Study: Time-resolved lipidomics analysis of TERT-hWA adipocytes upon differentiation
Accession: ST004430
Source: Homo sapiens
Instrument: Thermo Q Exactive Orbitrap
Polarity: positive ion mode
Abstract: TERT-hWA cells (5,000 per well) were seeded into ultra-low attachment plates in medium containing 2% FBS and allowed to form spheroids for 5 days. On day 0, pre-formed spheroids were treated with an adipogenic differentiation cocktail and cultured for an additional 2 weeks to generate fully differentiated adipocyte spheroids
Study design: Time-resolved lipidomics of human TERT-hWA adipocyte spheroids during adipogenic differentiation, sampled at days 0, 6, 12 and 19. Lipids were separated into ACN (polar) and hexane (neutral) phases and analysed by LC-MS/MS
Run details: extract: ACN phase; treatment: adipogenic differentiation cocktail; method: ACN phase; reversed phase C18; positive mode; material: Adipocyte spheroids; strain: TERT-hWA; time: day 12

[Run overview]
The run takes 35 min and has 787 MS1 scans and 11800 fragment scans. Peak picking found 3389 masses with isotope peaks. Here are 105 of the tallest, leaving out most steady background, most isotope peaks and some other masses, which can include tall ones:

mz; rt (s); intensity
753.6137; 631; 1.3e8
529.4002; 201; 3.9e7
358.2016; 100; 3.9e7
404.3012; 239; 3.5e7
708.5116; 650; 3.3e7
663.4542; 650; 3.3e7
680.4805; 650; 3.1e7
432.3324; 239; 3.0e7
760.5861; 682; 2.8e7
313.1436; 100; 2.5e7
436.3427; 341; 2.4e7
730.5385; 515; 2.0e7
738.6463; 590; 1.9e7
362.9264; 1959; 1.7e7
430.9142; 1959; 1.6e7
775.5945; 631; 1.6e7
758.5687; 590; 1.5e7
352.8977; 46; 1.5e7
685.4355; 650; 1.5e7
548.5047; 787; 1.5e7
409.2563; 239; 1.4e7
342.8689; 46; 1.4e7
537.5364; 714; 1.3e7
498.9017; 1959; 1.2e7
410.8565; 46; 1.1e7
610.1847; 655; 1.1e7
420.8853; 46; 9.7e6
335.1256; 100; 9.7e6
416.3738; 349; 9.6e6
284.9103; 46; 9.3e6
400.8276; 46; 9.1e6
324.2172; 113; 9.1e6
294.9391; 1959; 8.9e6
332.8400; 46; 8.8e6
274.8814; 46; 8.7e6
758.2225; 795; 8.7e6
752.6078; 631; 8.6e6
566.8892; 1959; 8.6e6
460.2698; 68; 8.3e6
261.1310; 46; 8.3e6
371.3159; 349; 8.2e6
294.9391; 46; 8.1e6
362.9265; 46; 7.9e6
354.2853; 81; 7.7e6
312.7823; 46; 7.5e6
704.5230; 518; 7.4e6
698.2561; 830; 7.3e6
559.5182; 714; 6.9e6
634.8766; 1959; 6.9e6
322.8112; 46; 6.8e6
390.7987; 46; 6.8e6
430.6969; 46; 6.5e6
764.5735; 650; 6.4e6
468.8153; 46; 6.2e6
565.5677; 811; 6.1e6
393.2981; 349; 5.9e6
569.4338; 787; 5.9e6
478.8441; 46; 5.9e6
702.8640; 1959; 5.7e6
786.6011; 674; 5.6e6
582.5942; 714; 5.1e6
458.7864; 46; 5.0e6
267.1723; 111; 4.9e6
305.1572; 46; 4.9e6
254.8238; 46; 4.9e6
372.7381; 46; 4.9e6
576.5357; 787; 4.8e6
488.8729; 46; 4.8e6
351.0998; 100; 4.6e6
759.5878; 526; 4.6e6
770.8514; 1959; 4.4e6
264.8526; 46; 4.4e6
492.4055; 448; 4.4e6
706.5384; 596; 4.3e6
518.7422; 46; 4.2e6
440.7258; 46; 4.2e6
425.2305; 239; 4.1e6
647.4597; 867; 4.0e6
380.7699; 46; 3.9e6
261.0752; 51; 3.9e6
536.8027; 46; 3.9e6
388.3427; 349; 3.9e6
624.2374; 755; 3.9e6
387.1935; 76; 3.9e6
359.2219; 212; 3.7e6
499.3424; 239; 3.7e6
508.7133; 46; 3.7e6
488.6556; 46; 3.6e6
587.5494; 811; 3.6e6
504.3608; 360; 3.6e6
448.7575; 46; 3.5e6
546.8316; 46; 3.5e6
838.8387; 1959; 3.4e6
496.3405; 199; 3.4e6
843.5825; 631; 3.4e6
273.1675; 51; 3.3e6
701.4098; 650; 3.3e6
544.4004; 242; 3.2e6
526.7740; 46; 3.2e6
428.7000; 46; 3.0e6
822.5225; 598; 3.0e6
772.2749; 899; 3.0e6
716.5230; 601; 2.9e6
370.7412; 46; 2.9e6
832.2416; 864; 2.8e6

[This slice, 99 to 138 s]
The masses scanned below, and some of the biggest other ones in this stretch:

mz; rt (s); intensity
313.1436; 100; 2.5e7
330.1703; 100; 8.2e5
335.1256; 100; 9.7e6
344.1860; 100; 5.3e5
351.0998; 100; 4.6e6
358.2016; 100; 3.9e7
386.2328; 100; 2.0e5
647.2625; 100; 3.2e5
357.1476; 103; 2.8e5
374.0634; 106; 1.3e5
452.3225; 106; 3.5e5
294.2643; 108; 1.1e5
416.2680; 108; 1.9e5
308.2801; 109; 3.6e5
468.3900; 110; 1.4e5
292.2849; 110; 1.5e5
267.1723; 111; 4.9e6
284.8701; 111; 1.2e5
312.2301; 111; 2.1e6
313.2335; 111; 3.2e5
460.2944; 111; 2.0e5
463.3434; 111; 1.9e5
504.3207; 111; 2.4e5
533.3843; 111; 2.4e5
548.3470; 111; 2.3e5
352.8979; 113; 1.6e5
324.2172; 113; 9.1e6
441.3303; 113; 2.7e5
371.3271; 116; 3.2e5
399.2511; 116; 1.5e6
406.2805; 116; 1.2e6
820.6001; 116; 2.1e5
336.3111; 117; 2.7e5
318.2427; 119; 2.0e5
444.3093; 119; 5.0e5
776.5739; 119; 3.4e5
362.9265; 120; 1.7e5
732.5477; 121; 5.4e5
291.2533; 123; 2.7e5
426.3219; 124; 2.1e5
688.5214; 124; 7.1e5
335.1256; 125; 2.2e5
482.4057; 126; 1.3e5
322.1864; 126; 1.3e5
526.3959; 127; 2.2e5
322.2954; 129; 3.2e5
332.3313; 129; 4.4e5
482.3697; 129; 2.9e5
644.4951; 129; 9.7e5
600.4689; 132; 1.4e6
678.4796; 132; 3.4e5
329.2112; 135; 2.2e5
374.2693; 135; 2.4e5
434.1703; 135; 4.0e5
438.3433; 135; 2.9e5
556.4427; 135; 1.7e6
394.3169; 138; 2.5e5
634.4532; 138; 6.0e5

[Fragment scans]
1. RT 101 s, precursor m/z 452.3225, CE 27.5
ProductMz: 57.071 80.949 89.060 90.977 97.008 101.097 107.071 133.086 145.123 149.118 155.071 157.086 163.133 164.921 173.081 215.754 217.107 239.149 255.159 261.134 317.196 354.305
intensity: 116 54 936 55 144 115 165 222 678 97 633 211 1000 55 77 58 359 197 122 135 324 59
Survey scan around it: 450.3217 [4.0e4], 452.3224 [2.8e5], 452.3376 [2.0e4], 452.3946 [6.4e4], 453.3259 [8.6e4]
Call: [M+NH4]+ of C22H42O8, probably Bis[2-(2-butoxyethoxy)ethyl] hexandioate, CCCCOCCOCCOC(=O)CCCCC(=O)OCCOCCOCCCC.
Fragment ions:
  239.149 C10H23O6+
  217.107 C10H17O5+
  173.081 C8H13O4+
  163.133 C8H19O3+
  157.086 C8H13O3+
  155.071 C8H11O3+
  149.118 C7H17O3+
  145.123 C8H17O2+
  133.086 C6H13O3+
  107.071 C4H11O3+
  101.097 C6H13O+
  89.060 C4H9O2+
  57.071 C4H9+
Chance of each structure for C22H42O8 [M+NH4]+:
  Bis[2-(2-butoxyethoxy)ethyl] hexandioate, CCCCOCCOCCOC(=O)CCCCC(=O)OCCOCCOCCCC (0.71)
  other (0.29)

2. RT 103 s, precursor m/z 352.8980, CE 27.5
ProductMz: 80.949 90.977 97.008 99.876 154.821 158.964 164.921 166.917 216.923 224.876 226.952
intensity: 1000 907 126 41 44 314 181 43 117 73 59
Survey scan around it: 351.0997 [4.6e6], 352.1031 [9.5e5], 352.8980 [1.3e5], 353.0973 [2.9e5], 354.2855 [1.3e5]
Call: Reads as inorganic or metal-containing ion. The spectrum may be mixed.

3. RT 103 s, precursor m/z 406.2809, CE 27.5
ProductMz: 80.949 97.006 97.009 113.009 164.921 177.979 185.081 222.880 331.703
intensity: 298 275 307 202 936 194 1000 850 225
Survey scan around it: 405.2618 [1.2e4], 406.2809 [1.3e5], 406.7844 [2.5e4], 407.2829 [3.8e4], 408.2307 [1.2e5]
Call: Best ion formula, uncertain: C20H40NO7+. Much of the strong signal is not assigned to this ion.

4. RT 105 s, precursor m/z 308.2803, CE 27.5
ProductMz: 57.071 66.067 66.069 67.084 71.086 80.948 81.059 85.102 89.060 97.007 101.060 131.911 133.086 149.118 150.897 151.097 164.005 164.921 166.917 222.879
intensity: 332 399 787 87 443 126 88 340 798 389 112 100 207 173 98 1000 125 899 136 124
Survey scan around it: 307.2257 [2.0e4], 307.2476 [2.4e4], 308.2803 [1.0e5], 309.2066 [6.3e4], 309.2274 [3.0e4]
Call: Likely formula C16H34O4 ([M+NH4]+, ion C16H38NO4+). Class: Organooxygen compounds.
Fragment ions:
  151.097 C6H15O4+ loss of C10H23N
  149.118 C7H17O3+ loss of C9H21NO
  101.060 C5H9O2+
  85.102 C6H13+
  71.086 C5H11+
  57.071 C4H9+
Chance of each structure for C16H34O4 [M+NH4]+:
  2-[2-(2-decoxyethoxy)ethoxy]ethanol, CCCCCCCCCCOCCOCCOCCO (0.21)
  2-[2-(2-decan-2-yloxyethoxy)ethoxy]ethanol, CCCCCCCCC(C)OCCOCCOCCO (0.16)
  2-[2-[2-(3-methylnonoxy)ethoxy]ethoxy]ethanol, CCCCCCC(C)CCOCCOCCOCCO (0.03)
  2-[2-(2-decan-3-yloxyethoxy)ethoxy]ethanol, CCCCCCCC(CC)OCCOCCOCCO (0.03)
  other (0.57)

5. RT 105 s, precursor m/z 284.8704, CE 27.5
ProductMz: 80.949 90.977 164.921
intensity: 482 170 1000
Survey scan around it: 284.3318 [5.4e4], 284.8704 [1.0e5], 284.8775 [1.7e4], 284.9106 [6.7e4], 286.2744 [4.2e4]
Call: Reads as inorganic or metal-containing ion. The spectrum may be mixed.

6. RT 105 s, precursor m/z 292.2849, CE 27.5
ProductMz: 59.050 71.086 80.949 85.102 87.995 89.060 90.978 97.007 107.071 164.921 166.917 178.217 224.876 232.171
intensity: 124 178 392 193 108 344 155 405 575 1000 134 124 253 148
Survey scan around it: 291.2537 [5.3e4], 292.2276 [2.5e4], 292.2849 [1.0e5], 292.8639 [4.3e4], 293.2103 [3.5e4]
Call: Best ion formula, uncertain: C16H38NO3+. Much of the strong signal is not assigned to this ion.

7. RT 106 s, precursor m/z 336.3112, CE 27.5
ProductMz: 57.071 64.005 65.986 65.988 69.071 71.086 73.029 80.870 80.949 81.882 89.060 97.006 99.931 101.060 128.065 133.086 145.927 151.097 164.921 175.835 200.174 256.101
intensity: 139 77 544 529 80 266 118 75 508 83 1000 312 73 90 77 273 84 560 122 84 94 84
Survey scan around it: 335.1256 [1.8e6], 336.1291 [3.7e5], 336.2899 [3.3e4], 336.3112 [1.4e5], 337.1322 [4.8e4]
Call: Tentatively Triethylene Glycol Monododecyl Ether, CCCCCCCCCCCCOCCOCCOCCO or a related isomer (C18H38O4, [M+NH4]+). Class: Organooxygen compounds. The spectrum may be mixed.
Fragment ions:
  151.097 C6H15O4+ loss of C12H27N
  101.060 C5H9O2+
  73.029 C3H5O2+
  71.086 C5H11+
  69.071 C5H9+
  57.071 C4H9+

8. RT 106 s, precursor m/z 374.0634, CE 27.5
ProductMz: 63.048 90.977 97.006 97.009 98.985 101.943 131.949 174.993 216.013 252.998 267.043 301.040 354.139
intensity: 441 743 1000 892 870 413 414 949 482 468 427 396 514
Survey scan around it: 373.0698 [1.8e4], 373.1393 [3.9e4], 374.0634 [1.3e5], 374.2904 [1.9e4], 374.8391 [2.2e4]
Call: Reads as inorganic or metal-containing ion. This scan alone may not settle the call.

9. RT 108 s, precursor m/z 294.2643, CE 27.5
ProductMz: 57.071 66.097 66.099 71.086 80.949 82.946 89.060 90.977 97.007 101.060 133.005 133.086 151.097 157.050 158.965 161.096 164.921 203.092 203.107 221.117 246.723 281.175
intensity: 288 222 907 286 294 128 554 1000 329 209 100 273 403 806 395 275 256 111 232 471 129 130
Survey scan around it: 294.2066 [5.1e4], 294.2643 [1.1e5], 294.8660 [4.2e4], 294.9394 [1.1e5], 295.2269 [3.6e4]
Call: Likely formula C15H32O4 ([M+NH4]+, ion C15H36NO4+). Much of the strong signal is not assigned to this ion. The spectrum may be mixed.

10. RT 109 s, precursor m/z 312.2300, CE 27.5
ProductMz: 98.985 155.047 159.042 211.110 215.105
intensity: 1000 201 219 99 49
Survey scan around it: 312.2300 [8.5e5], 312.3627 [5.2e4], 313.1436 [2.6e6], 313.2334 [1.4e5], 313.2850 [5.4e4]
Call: Likely formula C14H31O4P ([M+NH4]+, ion C14H35NO4P+). Class: Organic phosphoric acids and derivatives.
Fragment ions:
  211.110 C8H20O4P+ loss of C6H15N
  155.047 C4H12O4P+ loss of C10H23N
  98.985 H4O4P+
Chance of each structure for C14H31O4P [M+NH4]+:
  dibutyl hexyl phosphate, CCCCCCOP(=O)(OCCCC)OCCCC (0.11)
  butyl ethyl octyl phosphate, CCCCCCCCOP(=O)(OCC)OCCCC (0.04)
  other (0.85)

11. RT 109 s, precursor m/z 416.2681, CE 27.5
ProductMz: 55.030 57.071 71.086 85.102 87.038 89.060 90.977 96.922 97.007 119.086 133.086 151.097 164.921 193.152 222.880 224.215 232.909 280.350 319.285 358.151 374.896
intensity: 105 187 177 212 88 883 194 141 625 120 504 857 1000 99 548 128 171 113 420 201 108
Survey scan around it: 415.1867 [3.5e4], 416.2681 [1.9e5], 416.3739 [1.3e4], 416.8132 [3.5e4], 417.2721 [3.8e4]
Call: Composition C18H42NO7S+; not identified further. Class: Organic sulfuric acids and derivatives.
Fragment ions:
  319.285 C18H39O4+ loss of H3NO3S
  151.097 C6H15O4+
  133.086 C6H13O3+
  119.086 C9H11+
  89.060 C4H9O2+
  85.102 C6H13+
  71.086 C5H11+
  57.071 C4H9+

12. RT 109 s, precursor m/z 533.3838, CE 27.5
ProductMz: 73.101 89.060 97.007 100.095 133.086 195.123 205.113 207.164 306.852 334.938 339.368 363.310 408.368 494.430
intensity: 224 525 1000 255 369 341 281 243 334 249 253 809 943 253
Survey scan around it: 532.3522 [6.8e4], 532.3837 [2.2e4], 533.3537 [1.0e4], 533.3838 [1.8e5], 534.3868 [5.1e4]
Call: Fragments with one fitting formula: 133.086 C6H13O3+, 89.060 C4H9O2+. Commonly read as 133.086 (polyethylene glycol unit), 89.060 (polyethylene glycol unit), though other structures fit.

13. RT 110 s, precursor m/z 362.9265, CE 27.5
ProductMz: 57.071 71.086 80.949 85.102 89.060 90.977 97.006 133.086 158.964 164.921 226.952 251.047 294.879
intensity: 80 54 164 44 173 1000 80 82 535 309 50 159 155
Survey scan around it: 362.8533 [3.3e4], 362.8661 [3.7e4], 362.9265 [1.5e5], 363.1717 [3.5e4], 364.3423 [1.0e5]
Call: Reads as salt cluster ion. The spectrum may be mixed.

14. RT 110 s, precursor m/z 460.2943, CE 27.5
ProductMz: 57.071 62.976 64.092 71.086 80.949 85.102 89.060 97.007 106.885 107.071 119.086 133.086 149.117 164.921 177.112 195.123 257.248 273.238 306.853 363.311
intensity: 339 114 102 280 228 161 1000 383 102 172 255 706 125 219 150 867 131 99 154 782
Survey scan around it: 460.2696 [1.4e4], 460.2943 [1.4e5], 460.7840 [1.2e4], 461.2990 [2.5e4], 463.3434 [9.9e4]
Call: Best ion formula, uncertain: C20H46NO8S+.
Fragment ions:
  363.311 C20H43O5+ loss of H3NO3S
  257.248 C16H33O2+
  195.123 C8H19O5+
  177.112 C8H17O4+
  149.117 C7H17O3+
  133.086 C6H13O3+
  119.086 C9H11+
  107.071 C4H11O3+
  89.060 C4H9O2+
  85.102 C6H13+
  71.086 C5H11+
  57.071 C4H9+
Chance of each structure for C20H42O8S [M+NH4]+:
  CCCCCCCCCCCCOCCOCCOCCOCCOS(=O)(=O)O (0.44)
  other (0.56)

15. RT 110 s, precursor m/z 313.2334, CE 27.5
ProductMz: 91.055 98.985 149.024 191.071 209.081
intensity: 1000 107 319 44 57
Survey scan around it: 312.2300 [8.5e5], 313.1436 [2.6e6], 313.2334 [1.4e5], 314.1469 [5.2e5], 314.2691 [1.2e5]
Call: Best ion formula, uncertain: C14H35NO4P+. Class: Organic phosphoric acids and derivatives. The selected precursor is its M+1 isotope peak. The spectrum may be mixed.

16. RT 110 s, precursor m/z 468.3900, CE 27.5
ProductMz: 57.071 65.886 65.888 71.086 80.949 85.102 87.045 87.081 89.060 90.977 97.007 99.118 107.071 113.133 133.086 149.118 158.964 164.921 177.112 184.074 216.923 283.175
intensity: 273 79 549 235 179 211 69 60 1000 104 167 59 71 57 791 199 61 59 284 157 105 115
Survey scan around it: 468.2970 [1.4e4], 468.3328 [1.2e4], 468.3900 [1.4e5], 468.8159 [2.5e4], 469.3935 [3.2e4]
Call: Likely formula C24H50O7 ([M+NH4]+, ion C24H54NO7+). Class: Organooxygen compounds.
Fragment ions:
  283.175 C12H27O7+ loss of C12H27N
  149.118 C7H17O3+
  113.133 C8H17+
  107.071 C4H11O3+
  99.118 C7H15+
  87.081 C5H11O+
  87.045 C4H7O2+
  85.102 C6H13+
  71.086 C5H11+
  57.071 C4H9+
Chance of each structure for C24H50O7 [M+NH4]+:
  Hexaethylene glycol monododecyl ether, CCCCCCCCCCCCOCCOCCOCCOCCOCCOCCO (0.19)
  other (0.81)

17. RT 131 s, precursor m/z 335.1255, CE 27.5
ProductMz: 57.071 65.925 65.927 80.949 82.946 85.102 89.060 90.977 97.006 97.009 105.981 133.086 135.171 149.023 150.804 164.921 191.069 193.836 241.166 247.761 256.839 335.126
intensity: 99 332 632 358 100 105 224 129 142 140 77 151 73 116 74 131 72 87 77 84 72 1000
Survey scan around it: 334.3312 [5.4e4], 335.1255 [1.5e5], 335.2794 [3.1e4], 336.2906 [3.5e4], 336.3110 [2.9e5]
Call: Composition C19H20NaO4+; not identified further. Another ion of the same compound would help confirm this.

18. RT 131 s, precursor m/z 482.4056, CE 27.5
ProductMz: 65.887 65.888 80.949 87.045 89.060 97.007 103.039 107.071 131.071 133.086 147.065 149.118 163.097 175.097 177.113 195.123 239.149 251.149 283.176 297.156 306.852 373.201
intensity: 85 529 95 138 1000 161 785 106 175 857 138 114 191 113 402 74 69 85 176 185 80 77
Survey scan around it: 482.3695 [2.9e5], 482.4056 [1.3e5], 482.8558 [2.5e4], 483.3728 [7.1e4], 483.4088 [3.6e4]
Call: Best ion formula, uncertain: C25H56NO7+. The spectrum may be mixed.
Fragment ions:
  283.176 C12H27O7+ loss of C13H29N
  251.149 C11H23O6+
  239.149 C10H23O6+
  195.123 C8H19O5+
  175.097 C8H15O4+
  163.097 C7H15O4+
  149.118 C7H17O3+
  147.065 C6H11O4+
  131.071 C6H11O3+
  107.071 C4H11O3+
  103.039 C4H7O3+
  87.045 C4H7O2+
Chance of each structure for C25H52O7 [M+NH4]+:
  CCCCCCCCCCCCCOCCOCCOCCOCCOCCOCCO (0.26)
  CCCCCCCCCCCC(C)OCCOCCOCCOCCOCCOCCO (in silico) (0.03)
  other (0.71)

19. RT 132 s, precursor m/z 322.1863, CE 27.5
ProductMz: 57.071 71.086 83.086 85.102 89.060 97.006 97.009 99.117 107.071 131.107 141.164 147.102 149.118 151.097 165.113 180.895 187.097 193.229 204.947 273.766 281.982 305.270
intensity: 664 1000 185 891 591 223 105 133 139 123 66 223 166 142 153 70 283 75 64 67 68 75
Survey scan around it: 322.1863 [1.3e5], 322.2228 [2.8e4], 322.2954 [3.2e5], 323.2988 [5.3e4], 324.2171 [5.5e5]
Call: Best ion formula, uncertain: C14H28NO7+. The spectrum may be mixed.
Fragment ions:
  187.097 C9H15O4+ loss of C5H13NO3
  165.113 C7H17O4+ loss of C7H11NO3
  151.097 C6H15O4+ loss of C8H13NO3
  149.118 C7H17O3+ loss of C7H11NO4
  147.102 C7H15O3+ loss of C7H13NO4
  141.164 C10H21+ loss of C4H7NO7
  131.107 C7H15O2+ loss of C7H13NO5
  107.071 C4H11O3+
  99.117 C7H15+
  89.060 C4H9O2+
  85.102 C6H13+
  83.086 C6H11+
  71.086 C5H11+
  57.071 C4H9+

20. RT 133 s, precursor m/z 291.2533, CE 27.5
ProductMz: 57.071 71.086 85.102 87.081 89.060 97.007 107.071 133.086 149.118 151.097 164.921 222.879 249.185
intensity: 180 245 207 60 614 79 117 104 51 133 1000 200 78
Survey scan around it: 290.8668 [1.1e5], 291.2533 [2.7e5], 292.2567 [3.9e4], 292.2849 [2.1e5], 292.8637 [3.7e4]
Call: Composition C16H35O4+; not identified further. Class: Organooxygen compounds.
Fragment ions:
  151.097 C6H15O4+ loss of C10H20
  149.118 C7H17O3+ loss of C9H18O
  107.071 C4H11O3+ loss of C12H24O
  87.081 C5H11O+
  85.102 C6H13+
  71.086 C5H11+
  57.071 C4H9+

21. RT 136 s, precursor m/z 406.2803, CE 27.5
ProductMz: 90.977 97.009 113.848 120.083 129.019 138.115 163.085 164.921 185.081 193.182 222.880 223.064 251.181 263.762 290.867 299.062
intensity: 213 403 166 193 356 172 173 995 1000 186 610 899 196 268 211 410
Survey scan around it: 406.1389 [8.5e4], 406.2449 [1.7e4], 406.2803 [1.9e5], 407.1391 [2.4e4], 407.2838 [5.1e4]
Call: Likely formula C20H36O7 ([M+NH4]+, ion C20H40NO7+). Much of the strong signal is not assigned to this ion.

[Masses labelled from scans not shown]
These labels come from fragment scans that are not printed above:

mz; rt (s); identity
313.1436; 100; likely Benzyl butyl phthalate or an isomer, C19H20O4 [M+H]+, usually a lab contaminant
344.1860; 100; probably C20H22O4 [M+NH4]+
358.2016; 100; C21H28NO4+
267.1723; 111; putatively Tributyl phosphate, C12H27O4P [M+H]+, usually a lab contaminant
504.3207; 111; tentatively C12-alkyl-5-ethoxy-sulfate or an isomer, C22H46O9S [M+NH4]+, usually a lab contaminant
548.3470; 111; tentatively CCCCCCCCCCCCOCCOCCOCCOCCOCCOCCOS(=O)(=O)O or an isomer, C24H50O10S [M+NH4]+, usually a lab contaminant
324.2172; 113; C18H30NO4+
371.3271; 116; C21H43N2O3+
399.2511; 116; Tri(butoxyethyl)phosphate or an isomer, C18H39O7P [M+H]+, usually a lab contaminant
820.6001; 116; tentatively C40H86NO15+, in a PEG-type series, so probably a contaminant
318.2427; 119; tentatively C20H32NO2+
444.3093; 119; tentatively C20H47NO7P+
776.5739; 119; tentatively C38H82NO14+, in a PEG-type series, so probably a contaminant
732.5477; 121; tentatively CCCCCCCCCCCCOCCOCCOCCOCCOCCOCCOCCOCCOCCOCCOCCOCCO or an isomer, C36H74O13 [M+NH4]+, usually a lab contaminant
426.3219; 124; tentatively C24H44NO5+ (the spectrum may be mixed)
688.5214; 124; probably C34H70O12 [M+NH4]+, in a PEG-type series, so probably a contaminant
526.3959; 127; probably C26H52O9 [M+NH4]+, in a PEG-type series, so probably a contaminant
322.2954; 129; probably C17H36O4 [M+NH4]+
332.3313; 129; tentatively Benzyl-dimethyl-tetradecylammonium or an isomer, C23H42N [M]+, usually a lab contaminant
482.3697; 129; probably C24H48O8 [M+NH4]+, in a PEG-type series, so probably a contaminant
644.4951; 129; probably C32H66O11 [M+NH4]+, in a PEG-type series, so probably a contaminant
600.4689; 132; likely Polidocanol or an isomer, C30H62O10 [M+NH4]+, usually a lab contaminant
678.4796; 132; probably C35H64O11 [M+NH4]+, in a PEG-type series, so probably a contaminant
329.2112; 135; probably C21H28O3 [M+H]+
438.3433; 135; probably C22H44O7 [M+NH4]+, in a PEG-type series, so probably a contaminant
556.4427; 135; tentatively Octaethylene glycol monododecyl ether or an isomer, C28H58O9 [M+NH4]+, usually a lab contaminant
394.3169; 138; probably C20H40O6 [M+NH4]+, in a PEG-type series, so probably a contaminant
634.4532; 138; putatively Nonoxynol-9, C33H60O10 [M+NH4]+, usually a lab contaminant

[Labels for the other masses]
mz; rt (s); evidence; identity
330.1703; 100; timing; probably [M+NH4]+ of the molecule that gives 313.1436 (likely Benzyl butyl phthalate or an isomer), usually a lab contaminant
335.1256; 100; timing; probably [M+Na]+ of the molecule that gives 313.1436 (likely Benzyl butyl phthalate or an isomer), usually a lab contaminant
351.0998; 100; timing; probably [M+K]+ of the molecule that gives 313.1436 (likely Benzyl butyl phthalate or an isomer), usually a lab contaminant
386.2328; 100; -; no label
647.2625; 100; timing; probably [2M+Na]+ of the molecule that gives 313.1436 (likely Benzyl butyl phthalate or an isomer), usually a lab contaminant
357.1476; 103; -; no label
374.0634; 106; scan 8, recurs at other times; probably an inorganic or metal-containing ion (perhaps background, or a peak's tail)
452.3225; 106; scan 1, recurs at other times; likely Bis[2-(2-butoxyethoxy)ethyl] hexandioate, C22H42O8 [M+NH4]+, usually a lab contaminant (perhaps background, or a peak's tail)
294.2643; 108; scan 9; probably C15H32O4 [M+NH4]+ (the spectrum may be mixed)
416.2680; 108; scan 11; C18H42NO7S+
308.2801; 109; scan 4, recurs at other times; probably C16H34O4 [M+NH4]+ (perhaps background, or a peak's tail)
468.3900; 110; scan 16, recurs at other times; probably C24H50O7 [M+NH4]+ (perhaps background, or a peak's tail)
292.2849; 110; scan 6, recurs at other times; tentatively C16H38NO3+ (the spectrum may be mixed) (perhaps background, or a peak's tail)
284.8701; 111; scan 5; probably an inorganic or metal-containing ion
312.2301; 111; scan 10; probably C14H31O4P [M+NH4]+
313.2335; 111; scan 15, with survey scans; probably an isotope peak of 312.2301
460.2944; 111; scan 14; tentatively C20H46NO8S+
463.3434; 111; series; likely a PEG-type polymer or detergent, in a series 44.026 Da apart in neutral mass
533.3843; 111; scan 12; no label
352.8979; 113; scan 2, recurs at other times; probably an inorganic or metal-containing ion (perhaps background, or a peak's tail)
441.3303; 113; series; likely a PEG-type polymer or detergent, in a series 44.026 Da apart in neutral mass
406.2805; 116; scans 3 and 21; probably C20H36O7 [M+NH4]+ (the spectrum may be mixed)
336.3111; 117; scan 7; tentatively Triethylene Glycol Monododecyl Ether or an isomer, C18H38O4 [M+NH4]+ (the spectrum may be mixed), usually a lab contaminant
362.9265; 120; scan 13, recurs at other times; probably a salt cluster ion (perhaps background, or a peak's tail)
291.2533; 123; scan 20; C16H35O4+
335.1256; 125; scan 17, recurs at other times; probably C19H20NaO4+ (perhaps background, or a peak's tail)
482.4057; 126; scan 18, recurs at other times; tentatively C25H56NO7+ (the spectrum may be mixed) (perhaps background, or a peak's tail)
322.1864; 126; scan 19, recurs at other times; tentatively C14H28NO7+ (the spectrum may be mixed) (perhaps background, or a peak's tail)
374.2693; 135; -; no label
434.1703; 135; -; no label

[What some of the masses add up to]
- At 100 s, 5 masses probably come from one molecule, likely Benzyl butyl phthalate or an isomer (C19H20O4), usually a lab contaminant: 313.1436 [M+H]+, 335.1256 [M+Na]+, 330.1703 [M+NH4]+, 351.0998 [M+K]+ and 647.2625 [2M+Na]+.